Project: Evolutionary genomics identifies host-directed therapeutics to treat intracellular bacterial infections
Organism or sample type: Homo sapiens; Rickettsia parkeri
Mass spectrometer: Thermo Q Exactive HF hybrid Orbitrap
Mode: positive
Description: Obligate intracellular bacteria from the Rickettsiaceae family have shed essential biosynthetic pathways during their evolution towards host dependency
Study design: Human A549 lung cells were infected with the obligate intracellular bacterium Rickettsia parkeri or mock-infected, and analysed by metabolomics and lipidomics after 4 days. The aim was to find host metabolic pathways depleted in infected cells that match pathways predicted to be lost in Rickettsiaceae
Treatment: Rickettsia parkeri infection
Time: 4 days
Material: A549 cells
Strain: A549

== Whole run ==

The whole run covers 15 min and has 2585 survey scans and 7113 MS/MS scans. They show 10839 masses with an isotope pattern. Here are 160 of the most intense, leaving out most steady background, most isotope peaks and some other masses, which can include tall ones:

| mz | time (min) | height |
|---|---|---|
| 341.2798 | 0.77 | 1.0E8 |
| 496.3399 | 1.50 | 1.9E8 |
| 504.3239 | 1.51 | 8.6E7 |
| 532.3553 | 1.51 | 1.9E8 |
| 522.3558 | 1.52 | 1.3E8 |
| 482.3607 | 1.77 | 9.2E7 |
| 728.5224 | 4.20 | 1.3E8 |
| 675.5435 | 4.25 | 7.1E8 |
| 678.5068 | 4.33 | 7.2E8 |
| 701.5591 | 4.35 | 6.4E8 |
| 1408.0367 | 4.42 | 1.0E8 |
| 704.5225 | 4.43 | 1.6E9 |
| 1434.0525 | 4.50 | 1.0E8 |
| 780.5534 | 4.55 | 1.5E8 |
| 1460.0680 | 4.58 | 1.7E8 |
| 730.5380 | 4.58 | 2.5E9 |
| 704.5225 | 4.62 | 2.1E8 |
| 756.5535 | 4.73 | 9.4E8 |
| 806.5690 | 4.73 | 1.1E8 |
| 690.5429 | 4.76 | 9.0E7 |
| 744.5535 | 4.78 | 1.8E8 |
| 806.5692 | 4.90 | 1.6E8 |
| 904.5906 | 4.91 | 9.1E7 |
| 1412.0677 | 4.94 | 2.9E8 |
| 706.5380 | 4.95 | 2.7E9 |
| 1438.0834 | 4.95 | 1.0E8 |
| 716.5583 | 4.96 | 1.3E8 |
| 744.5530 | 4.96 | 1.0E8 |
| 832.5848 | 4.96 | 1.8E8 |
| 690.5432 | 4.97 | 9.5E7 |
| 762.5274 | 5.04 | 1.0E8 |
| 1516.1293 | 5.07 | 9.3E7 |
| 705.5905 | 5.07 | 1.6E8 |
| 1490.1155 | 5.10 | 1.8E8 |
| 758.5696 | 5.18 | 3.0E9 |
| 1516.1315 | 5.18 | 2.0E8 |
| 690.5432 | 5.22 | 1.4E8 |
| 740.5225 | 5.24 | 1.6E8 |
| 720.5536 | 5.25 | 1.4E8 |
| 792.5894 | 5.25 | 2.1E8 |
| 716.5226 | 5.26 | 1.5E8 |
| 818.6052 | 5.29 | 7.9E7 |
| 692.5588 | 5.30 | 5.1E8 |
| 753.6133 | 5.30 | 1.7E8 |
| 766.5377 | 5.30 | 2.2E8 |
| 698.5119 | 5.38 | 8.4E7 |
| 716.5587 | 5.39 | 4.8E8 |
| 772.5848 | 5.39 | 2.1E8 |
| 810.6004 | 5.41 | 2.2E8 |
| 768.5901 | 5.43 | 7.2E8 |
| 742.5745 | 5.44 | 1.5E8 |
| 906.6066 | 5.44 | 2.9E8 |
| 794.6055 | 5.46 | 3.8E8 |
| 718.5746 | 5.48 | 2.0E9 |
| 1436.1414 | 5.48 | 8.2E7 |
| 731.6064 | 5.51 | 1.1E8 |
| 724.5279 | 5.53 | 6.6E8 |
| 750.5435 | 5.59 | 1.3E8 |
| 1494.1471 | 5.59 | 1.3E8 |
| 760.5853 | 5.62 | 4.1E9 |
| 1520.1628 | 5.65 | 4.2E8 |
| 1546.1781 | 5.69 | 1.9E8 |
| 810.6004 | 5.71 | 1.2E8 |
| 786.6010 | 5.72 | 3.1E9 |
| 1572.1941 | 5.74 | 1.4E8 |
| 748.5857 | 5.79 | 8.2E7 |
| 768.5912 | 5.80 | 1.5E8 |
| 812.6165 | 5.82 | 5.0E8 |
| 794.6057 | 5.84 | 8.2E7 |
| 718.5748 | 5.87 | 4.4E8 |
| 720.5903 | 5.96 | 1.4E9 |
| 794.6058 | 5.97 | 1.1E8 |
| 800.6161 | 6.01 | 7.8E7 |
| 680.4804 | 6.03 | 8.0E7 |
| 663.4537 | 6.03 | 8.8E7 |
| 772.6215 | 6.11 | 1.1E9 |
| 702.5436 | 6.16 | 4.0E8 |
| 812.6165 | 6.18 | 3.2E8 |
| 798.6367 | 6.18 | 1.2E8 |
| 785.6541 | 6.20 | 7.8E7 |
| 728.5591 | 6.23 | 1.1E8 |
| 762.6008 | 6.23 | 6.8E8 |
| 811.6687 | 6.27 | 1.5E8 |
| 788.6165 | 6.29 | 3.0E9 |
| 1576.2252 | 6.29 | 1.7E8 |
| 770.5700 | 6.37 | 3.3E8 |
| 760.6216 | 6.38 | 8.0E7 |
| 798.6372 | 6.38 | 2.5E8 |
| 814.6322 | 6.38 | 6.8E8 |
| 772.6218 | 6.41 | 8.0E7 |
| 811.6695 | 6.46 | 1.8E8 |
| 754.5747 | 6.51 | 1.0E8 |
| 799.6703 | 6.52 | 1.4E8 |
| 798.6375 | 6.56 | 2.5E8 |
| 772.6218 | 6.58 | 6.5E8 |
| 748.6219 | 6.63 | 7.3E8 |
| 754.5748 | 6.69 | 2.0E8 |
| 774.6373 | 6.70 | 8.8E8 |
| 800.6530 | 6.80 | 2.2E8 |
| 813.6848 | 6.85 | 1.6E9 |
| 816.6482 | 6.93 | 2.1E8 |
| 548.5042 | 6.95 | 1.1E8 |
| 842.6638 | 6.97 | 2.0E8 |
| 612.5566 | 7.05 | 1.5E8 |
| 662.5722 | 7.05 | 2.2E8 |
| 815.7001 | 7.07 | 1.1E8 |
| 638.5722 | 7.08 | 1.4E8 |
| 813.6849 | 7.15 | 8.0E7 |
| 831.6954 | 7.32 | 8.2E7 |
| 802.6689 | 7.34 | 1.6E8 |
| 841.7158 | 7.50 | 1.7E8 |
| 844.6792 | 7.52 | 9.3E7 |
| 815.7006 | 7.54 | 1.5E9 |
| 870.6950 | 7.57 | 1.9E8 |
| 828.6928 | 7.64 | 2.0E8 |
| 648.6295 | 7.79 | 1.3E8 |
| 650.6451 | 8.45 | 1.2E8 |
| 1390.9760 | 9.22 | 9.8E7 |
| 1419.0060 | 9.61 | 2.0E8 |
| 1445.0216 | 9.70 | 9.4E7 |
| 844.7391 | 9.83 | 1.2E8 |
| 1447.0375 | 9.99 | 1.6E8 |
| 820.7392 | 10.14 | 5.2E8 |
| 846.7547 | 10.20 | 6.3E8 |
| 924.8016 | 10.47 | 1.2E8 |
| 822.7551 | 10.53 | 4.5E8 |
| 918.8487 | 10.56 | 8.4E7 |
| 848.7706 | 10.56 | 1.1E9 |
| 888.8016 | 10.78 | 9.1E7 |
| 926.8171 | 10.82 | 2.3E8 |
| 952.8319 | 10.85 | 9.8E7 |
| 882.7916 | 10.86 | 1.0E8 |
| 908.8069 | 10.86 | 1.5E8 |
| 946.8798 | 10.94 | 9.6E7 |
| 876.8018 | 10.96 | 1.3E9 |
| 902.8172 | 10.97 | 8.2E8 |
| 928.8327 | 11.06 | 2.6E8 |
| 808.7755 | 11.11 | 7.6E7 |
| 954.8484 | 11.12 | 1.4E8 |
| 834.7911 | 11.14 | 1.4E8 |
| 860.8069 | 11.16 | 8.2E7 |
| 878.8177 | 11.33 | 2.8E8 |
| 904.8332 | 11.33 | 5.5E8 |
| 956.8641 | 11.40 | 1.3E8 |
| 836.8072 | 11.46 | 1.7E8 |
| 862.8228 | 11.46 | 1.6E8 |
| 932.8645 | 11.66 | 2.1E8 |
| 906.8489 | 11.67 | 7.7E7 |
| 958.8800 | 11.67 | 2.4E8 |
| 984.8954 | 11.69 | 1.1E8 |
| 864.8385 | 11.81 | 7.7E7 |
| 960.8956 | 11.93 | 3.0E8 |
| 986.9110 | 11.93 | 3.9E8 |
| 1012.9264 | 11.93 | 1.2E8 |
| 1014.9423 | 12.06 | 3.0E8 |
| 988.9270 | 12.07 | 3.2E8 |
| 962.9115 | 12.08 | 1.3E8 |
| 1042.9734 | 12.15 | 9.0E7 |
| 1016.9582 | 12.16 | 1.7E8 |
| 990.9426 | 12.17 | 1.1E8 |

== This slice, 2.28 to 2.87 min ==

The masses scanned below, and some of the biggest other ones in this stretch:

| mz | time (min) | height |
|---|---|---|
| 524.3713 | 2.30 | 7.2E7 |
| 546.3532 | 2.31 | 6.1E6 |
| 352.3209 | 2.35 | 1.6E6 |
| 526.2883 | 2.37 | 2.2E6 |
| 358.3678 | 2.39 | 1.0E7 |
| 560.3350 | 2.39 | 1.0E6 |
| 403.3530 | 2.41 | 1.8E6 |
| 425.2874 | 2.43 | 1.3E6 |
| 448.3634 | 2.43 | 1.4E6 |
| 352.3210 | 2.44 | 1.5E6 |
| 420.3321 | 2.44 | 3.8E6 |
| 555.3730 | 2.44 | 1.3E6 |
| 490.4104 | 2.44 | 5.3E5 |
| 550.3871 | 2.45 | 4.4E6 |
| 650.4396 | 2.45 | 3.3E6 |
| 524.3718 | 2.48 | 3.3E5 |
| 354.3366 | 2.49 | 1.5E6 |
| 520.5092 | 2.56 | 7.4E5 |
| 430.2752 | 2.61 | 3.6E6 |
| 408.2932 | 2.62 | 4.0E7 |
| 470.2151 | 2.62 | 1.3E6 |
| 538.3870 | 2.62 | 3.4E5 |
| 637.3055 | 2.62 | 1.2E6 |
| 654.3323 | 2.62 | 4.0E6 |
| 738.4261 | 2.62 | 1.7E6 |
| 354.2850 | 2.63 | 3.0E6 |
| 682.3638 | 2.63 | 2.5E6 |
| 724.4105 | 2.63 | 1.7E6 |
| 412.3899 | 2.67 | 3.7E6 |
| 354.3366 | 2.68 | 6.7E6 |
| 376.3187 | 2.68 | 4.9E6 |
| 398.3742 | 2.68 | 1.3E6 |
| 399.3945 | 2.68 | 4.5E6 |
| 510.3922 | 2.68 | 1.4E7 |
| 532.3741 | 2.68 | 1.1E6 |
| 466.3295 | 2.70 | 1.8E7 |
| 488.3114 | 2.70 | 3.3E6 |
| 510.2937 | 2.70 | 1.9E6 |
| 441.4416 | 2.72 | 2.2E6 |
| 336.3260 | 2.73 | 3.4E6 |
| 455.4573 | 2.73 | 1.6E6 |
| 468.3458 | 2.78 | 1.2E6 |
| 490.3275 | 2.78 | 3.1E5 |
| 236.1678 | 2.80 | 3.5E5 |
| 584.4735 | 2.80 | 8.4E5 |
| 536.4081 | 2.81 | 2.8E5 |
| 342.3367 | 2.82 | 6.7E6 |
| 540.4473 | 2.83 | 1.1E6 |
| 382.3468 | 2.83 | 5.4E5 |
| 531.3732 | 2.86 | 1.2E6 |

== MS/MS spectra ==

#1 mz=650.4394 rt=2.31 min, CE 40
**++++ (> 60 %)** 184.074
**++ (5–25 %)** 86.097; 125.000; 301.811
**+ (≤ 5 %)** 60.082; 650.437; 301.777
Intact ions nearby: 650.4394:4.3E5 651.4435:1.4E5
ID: Tentatively the lipid PC 25:1;O (C33H65NO9P, [M]+). Estimated probability 0.70.

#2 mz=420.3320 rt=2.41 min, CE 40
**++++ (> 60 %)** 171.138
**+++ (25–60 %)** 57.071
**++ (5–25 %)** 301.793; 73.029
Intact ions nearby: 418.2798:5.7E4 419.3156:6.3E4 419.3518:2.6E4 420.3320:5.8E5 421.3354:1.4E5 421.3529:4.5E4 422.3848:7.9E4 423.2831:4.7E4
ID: Likely Triethylene glycol bis(2-ethylhexanoate), CCCCC(CC)C(=O)OCCOCCOCCOC(=O)C(CC)CCCC (C22H42O6, [M+NH4]+). Estimated probability 0.86.
Chance of each structure for C22H42O6 [M+NH4]+: Triethylene glycol bis(2-ethylhexanoate), CCCCC(CC)C(=O)OCCOCCOCCOC(=O)C(CC)CCCC (0.86); none of these (0.14)

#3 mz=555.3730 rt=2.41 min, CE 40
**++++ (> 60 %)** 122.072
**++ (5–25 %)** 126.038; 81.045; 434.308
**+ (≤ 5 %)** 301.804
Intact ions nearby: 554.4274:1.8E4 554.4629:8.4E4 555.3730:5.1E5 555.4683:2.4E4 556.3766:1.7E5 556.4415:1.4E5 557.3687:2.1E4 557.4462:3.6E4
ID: Best ion formula, uncertain: C32H51N4O2S+. Estimated probability 0.64.
Chance of each structure for C32H51N4O2S [M]+: CCCCCC=CCC=CCCCCCCCCCC(=O)OCCc1sc[n+](Cc2cnc(C)nc2N)c1C (in silico) (0.10); CCCCCC=CCC=CCCCCCCCCCC(=O)Nc1nc(C)ncc1C[n+]1csc(CCO)c1C (in silico) (0.03); none of these (0.87)

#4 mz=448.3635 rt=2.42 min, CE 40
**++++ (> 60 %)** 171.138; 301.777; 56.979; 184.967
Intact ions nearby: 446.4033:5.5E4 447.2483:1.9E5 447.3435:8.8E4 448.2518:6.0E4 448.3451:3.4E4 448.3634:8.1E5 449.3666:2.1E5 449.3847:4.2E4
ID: Best ion formula, uncertain: C24H50NO6+. This scan alone may not settle the call. Much of the strong signal is not assigned to this ion.

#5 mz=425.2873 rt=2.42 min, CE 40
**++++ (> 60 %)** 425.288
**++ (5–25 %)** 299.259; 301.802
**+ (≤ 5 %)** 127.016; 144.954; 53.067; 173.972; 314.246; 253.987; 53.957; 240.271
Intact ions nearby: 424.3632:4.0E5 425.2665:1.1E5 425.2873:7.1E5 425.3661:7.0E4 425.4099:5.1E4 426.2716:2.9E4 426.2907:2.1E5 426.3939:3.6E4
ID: Comes out with scan 2, and together they fit one molecule, C22H42O6, as [M+NH4]+ there and [M+Na]+ here. The ion is then C22H42NaO6+.

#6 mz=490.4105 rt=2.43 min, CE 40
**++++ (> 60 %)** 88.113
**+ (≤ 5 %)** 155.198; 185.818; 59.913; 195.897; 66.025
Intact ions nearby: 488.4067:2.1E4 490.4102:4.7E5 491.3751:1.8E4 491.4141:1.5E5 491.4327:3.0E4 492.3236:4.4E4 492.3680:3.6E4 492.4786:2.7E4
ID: Fragments with one fitting formula: 88.113 C5H14N+. Candidate ion formulas, none certain: C27H56NO6+, score 0.61. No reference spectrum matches.

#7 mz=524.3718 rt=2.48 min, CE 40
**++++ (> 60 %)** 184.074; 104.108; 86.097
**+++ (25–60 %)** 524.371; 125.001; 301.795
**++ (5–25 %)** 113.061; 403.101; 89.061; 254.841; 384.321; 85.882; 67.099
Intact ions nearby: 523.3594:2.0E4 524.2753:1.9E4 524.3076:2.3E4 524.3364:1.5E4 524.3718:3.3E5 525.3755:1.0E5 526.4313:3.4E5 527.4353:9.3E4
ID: Lipid: LPC 18:0 (C26H54NO7P, [M+H]+). Branching and the place of the chain on the backbone are not determined.

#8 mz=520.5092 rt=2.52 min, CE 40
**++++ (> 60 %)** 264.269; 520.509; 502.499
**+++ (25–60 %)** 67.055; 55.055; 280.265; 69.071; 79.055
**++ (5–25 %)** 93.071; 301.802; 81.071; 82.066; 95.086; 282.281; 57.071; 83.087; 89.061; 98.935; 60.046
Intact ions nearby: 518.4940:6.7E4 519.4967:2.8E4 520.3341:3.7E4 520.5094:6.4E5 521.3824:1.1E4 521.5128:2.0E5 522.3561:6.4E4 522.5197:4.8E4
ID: Cer 18:1;O2/16:0, C34H67NO3, [M+H-H2O]+; ceramide by its class-specific fragments.

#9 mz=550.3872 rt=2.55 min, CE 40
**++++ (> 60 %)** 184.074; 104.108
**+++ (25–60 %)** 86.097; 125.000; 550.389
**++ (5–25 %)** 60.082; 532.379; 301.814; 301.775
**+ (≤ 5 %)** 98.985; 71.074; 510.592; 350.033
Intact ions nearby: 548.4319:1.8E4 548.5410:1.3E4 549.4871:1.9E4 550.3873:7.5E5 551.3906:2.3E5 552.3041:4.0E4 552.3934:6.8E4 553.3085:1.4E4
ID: Lipid: LPC 20:1 (C28H56NO7P, [M+H]+).

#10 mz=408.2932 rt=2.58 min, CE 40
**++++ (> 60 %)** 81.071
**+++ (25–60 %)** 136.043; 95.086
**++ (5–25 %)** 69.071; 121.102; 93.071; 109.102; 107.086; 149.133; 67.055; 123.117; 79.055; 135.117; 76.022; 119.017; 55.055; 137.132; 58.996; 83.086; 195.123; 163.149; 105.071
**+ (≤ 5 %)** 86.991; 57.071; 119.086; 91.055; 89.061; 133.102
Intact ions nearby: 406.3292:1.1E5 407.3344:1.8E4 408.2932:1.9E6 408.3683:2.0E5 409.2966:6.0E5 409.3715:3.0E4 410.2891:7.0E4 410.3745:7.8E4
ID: Ion C24H42NO2S+, likely [M+H]+ of C24H41NO2S; structure open. Estimated probability 0.97. Likely class: Prenol lipids.
Chance of each structure for C24H41NO2S [M+H]+: COC(=O)C(N)CSCC=C(C)CCC=C(C)CCC=C(C)CCC=C(C)C (0.37); COC(=O)C(CS)NCC=C(C)CCC=C(C)CCC=C(C)CCC=C(C)C (0.04); COC(=O)C(N)CSC(C=C(C)CCC=C(C)C)CC=C(C)CCC=C(C)C (0.03); none of these (0.56)

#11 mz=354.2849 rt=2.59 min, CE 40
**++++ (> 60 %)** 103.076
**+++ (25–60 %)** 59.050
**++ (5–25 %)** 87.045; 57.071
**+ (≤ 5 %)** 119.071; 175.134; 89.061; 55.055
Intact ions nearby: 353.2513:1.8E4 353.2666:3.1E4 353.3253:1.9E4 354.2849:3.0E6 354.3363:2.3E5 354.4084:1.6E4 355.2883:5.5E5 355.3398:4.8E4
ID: Ion C17H40NO6+, likely [M+NH4]+ of C17H36O6; structure open. Estimated probability 0.95.
Chance of each structure for C17H36O6 [M+NH4]+: CCCCOCCOCCOCOCCOCCOCCCC (0.38); none of these (0.62)

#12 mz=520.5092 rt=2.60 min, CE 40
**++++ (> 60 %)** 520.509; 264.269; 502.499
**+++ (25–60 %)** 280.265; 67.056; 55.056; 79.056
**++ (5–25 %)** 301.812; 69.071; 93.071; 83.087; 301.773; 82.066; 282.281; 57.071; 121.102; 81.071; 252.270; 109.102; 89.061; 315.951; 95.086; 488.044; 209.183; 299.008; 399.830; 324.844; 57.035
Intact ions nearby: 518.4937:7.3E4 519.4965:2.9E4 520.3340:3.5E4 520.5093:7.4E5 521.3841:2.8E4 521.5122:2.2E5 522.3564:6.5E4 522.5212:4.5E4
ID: Cer 18:1;O2/16:0, C34H67NO3, [M+H-H2O]+; ceramide by its class-specific fragments. Double-bond positions are not determined.

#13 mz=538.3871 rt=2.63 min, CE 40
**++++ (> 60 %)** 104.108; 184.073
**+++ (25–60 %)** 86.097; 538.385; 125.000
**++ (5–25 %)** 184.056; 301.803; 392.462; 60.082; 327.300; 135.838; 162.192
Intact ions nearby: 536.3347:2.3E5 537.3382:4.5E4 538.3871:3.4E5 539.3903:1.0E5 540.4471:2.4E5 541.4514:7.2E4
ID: [M+H]+ of LPC 19:0, C27H56NO7P (rule-based lipid annotation).

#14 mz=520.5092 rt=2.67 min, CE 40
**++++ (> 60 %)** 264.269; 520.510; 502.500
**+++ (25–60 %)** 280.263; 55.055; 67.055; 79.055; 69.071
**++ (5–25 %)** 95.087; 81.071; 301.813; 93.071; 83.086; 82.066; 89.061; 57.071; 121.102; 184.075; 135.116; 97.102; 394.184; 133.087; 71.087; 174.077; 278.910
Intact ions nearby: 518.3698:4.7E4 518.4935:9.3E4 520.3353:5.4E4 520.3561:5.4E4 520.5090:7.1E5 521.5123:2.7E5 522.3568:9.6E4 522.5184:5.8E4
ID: [M+H-H2O]+ of Cer 18:1;O2/16:0, C34H67NO3 (rule-based lipid annotation).

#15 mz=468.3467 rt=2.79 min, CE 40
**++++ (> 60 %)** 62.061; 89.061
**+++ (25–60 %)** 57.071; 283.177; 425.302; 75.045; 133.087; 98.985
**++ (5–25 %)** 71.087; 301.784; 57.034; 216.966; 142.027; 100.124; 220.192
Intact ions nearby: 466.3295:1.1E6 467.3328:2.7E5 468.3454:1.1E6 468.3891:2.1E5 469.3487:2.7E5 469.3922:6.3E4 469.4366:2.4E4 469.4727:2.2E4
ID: Tentatively the lipid LPE O-18:0 (C23H50NO6P, [M+H]+). Estimated probability 0.56.

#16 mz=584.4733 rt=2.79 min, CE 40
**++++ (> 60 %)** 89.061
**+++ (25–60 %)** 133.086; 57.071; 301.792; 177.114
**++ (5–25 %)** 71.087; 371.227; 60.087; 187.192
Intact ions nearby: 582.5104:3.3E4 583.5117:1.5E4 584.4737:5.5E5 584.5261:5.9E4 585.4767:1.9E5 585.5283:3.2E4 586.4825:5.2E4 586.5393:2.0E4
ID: [M+NH4]+ of C30H62O9; a weak lead is CCCCCCCCCCCCCCOCCOCCOCCOCCOCCOCCOCCOCCO or something close to it. Estimated probability 0.56.

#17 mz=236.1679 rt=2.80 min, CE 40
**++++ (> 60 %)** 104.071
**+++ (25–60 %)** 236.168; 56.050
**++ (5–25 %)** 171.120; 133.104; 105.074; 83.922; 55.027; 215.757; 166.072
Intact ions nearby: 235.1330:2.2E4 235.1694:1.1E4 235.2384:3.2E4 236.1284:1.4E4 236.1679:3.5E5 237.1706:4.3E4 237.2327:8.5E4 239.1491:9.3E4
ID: Fragments with one fitting formula: 104.071 C4H10NO2+. Candidate ion formulas, none certain: C11H26NO2S+, score 0.66. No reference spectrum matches.

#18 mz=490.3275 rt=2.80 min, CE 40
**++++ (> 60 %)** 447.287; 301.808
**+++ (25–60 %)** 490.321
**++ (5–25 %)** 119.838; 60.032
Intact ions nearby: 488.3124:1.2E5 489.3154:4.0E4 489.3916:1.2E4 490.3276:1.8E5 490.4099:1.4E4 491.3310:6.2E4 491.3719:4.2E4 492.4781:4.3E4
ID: Elutes with scan 15, and the two masses fit one molecule, C23H50NO6P, as [M+H]+ there and [M+Na]+ here. That would make the ion C23H50NNaO6P+.

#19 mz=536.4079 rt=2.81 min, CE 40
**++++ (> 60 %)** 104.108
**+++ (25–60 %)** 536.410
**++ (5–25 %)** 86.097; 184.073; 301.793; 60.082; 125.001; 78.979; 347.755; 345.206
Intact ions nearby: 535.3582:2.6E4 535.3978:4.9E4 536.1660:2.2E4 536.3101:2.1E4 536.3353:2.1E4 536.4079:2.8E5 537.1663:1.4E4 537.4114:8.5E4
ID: Probably LPC O-20:1, C28H58NO6P, as [M+H]+. Estimated probability 0.85.

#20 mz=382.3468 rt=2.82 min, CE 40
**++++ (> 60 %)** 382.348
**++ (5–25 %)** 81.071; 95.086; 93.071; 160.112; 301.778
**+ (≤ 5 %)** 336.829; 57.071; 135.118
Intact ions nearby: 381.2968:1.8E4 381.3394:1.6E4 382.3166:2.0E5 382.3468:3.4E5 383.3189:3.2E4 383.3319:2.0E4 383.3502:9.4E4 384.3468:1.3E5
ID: Best ion formula, uncertain: C27H44N+. This scan alone may not settle the call. Estimated probability 0.69.

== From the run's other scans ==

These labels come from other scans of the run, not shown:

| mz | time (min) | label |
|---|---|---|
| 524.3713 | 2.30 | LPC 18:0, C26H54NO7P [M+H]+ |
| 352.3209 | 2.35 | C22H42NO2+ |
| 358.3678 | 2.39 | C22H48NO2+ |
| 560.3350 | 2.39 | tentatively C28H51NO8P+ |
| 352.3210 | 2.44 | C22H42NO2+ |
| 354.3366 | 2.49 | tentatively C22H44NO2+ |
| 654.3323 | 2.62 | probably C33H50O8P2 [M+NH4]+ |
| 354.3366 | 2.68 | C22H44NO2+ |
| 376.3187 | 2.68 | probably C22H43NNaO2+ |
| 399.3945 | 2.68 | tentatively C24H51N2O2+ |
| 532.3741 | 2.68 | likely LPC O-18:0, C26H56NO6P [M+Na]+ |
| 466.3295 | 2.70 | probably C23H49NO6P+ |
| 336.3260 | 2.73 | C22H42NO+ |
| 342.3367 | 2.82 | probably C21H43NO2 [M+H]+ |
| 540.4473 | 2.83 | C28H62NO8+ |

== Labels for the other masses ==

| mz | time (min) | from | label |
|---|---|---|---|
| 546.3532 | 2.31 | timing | probably [M+Na]+ of the molecule that gives 524.3713 (LPC 18:0) |
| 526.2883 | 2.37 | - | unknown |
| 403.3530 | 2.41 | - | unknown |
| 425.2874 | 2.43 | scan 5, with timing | probably [M+Na]+ of the molecule that gives 420.3321 (likely Triethylene glycol bis(2-ethylhexanoate)), usually a lab contaminant |
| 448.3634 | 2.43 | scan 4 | tentatively C24H50NO6+ (the spectrum may be mixed) |
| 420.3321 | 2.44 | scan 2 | likely Triethylene glycol bis(2-ethylhexanoate), C22H42O6 [M+NH4]+, usually a lab contaminant |
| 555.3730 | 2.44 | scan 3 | tentatively C32H51N4O2S+ |
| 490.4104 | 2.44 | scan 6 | unknown |
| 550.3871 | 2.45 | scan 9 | LPC 20:1, C28H56NO7P [M+H]+ |
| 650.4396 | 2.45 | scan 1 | tentatively PC 25:1;O, C33H65NO9P [M]+ |
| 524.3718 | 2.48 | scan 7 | LPC 18:0, C26H54NO7P [M+H]+ |
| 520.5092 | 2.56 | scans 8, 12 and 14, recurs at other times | Cer 18:1;O2/16:0, C34H67NO3 [M+H-H2O]+ (perhaps background, or a peak's tail) |
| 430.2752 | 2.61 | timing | probably [M+Na]+ of the molecule that gives 408.2932 (C24H41NO2S) |
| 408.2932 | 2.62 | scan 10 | probably C24H41NO2S [M+H]+ |
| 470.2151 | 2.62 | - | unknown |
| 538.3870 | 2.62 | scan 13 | LPC 19:0, C27H56NO7P [M+H]+ |
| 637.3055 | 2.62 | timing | probably [M+H]+ of the molecule that gives 654.3323 (C33H50O8P2) |
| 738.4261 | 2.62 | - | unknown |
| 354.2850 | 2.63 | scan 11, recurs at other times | probably C17H36O6 [M+NH4]+ (perhaps background, or a peak's tail) |
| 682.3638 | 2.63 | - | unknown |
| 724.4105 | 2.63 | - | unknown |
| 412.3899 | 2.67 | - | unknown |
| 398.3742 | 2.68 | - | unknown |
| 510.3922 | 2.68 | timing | probably [M+H]+ of the molecule that gives 532.3741 (likely LPC O-18:0) |
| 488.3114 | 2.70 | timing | probably [M+Na]+ of the molecule that gives 466.3295 (C23H48NO6P) |
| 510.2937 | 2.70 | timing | probably [M+2Na-H]+ of the molecule that gives 466.3295 (C23H48NO6P) |
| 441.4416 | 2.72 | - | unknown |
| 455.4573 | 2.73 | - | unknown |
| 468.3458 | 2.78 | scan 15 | tentatively LPE O-18:0, C23H50NO6P [M+H]+ |
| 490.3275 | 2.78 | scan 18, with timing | probably [M+Na]+ of the molecule that gives 468.3458 (tentatively LPE O-18:0) |
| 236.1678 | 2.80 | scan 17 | unknown |
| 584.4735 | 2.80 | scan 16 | tentatively CCCCCCCCCCCCCCOCCOCCOCCOCCOCCOCCOCCOCCO or an isomer, C30H62O9 [M+NH4]+, usually a lab contaminant |
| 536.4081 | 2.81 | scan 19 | likely LPC O-20:1, C28H58NO6P [M+H]+ |
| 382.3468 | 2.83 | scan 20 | tentatively C27H44N+ |
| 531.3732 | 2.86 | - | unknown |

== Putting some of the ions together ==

- At 2.30 min, 2 masses probably come from one molecule, LPC 18:0 (C26H54NO7P): 524.3713 [M+H]+ and 546.3532 [M+Na]+.
- At 2.44 min, 2 masses probably come from one molecule, likely Triethylene glycol bis(2-ethylhexanoate) (C22H42O6), usually a lab contaminant: 420.3321 [M+NH4]+ and 425.2874 [M+Na]+.
- At 2.62 min, 2 masses probably come from one molecule, C24H41NO2S: 408.2932 [M+H]+ and 430.2752 [M+Na]+.
- At 2.62 min, 2 masses probably come from one molecule, C33H50O8P2: 654.3323 [M+NH4]+ and 637.3055 [M+H]+.
- At 2.68 min, 2 masses probably come from one molecule, likely LPC O-18:0 (C26H56NO6P): 532.3741 [M+Na]+ and 510.3922 [M+H]+.
- At 2.70 min, 3 masses probably come from one molecule, C23H48NO6P: 466.3295 [M+H]+, 488.3114 [M+Na]+ and 510.2937 [M+2Na-H]+.
- At 2.78 min, 2 masses probably come from one molecule, tentatively LPE O-18:0 (C23H50NO6P): 468.3458 [M+H]+ and 490.3275 [M+Na]+.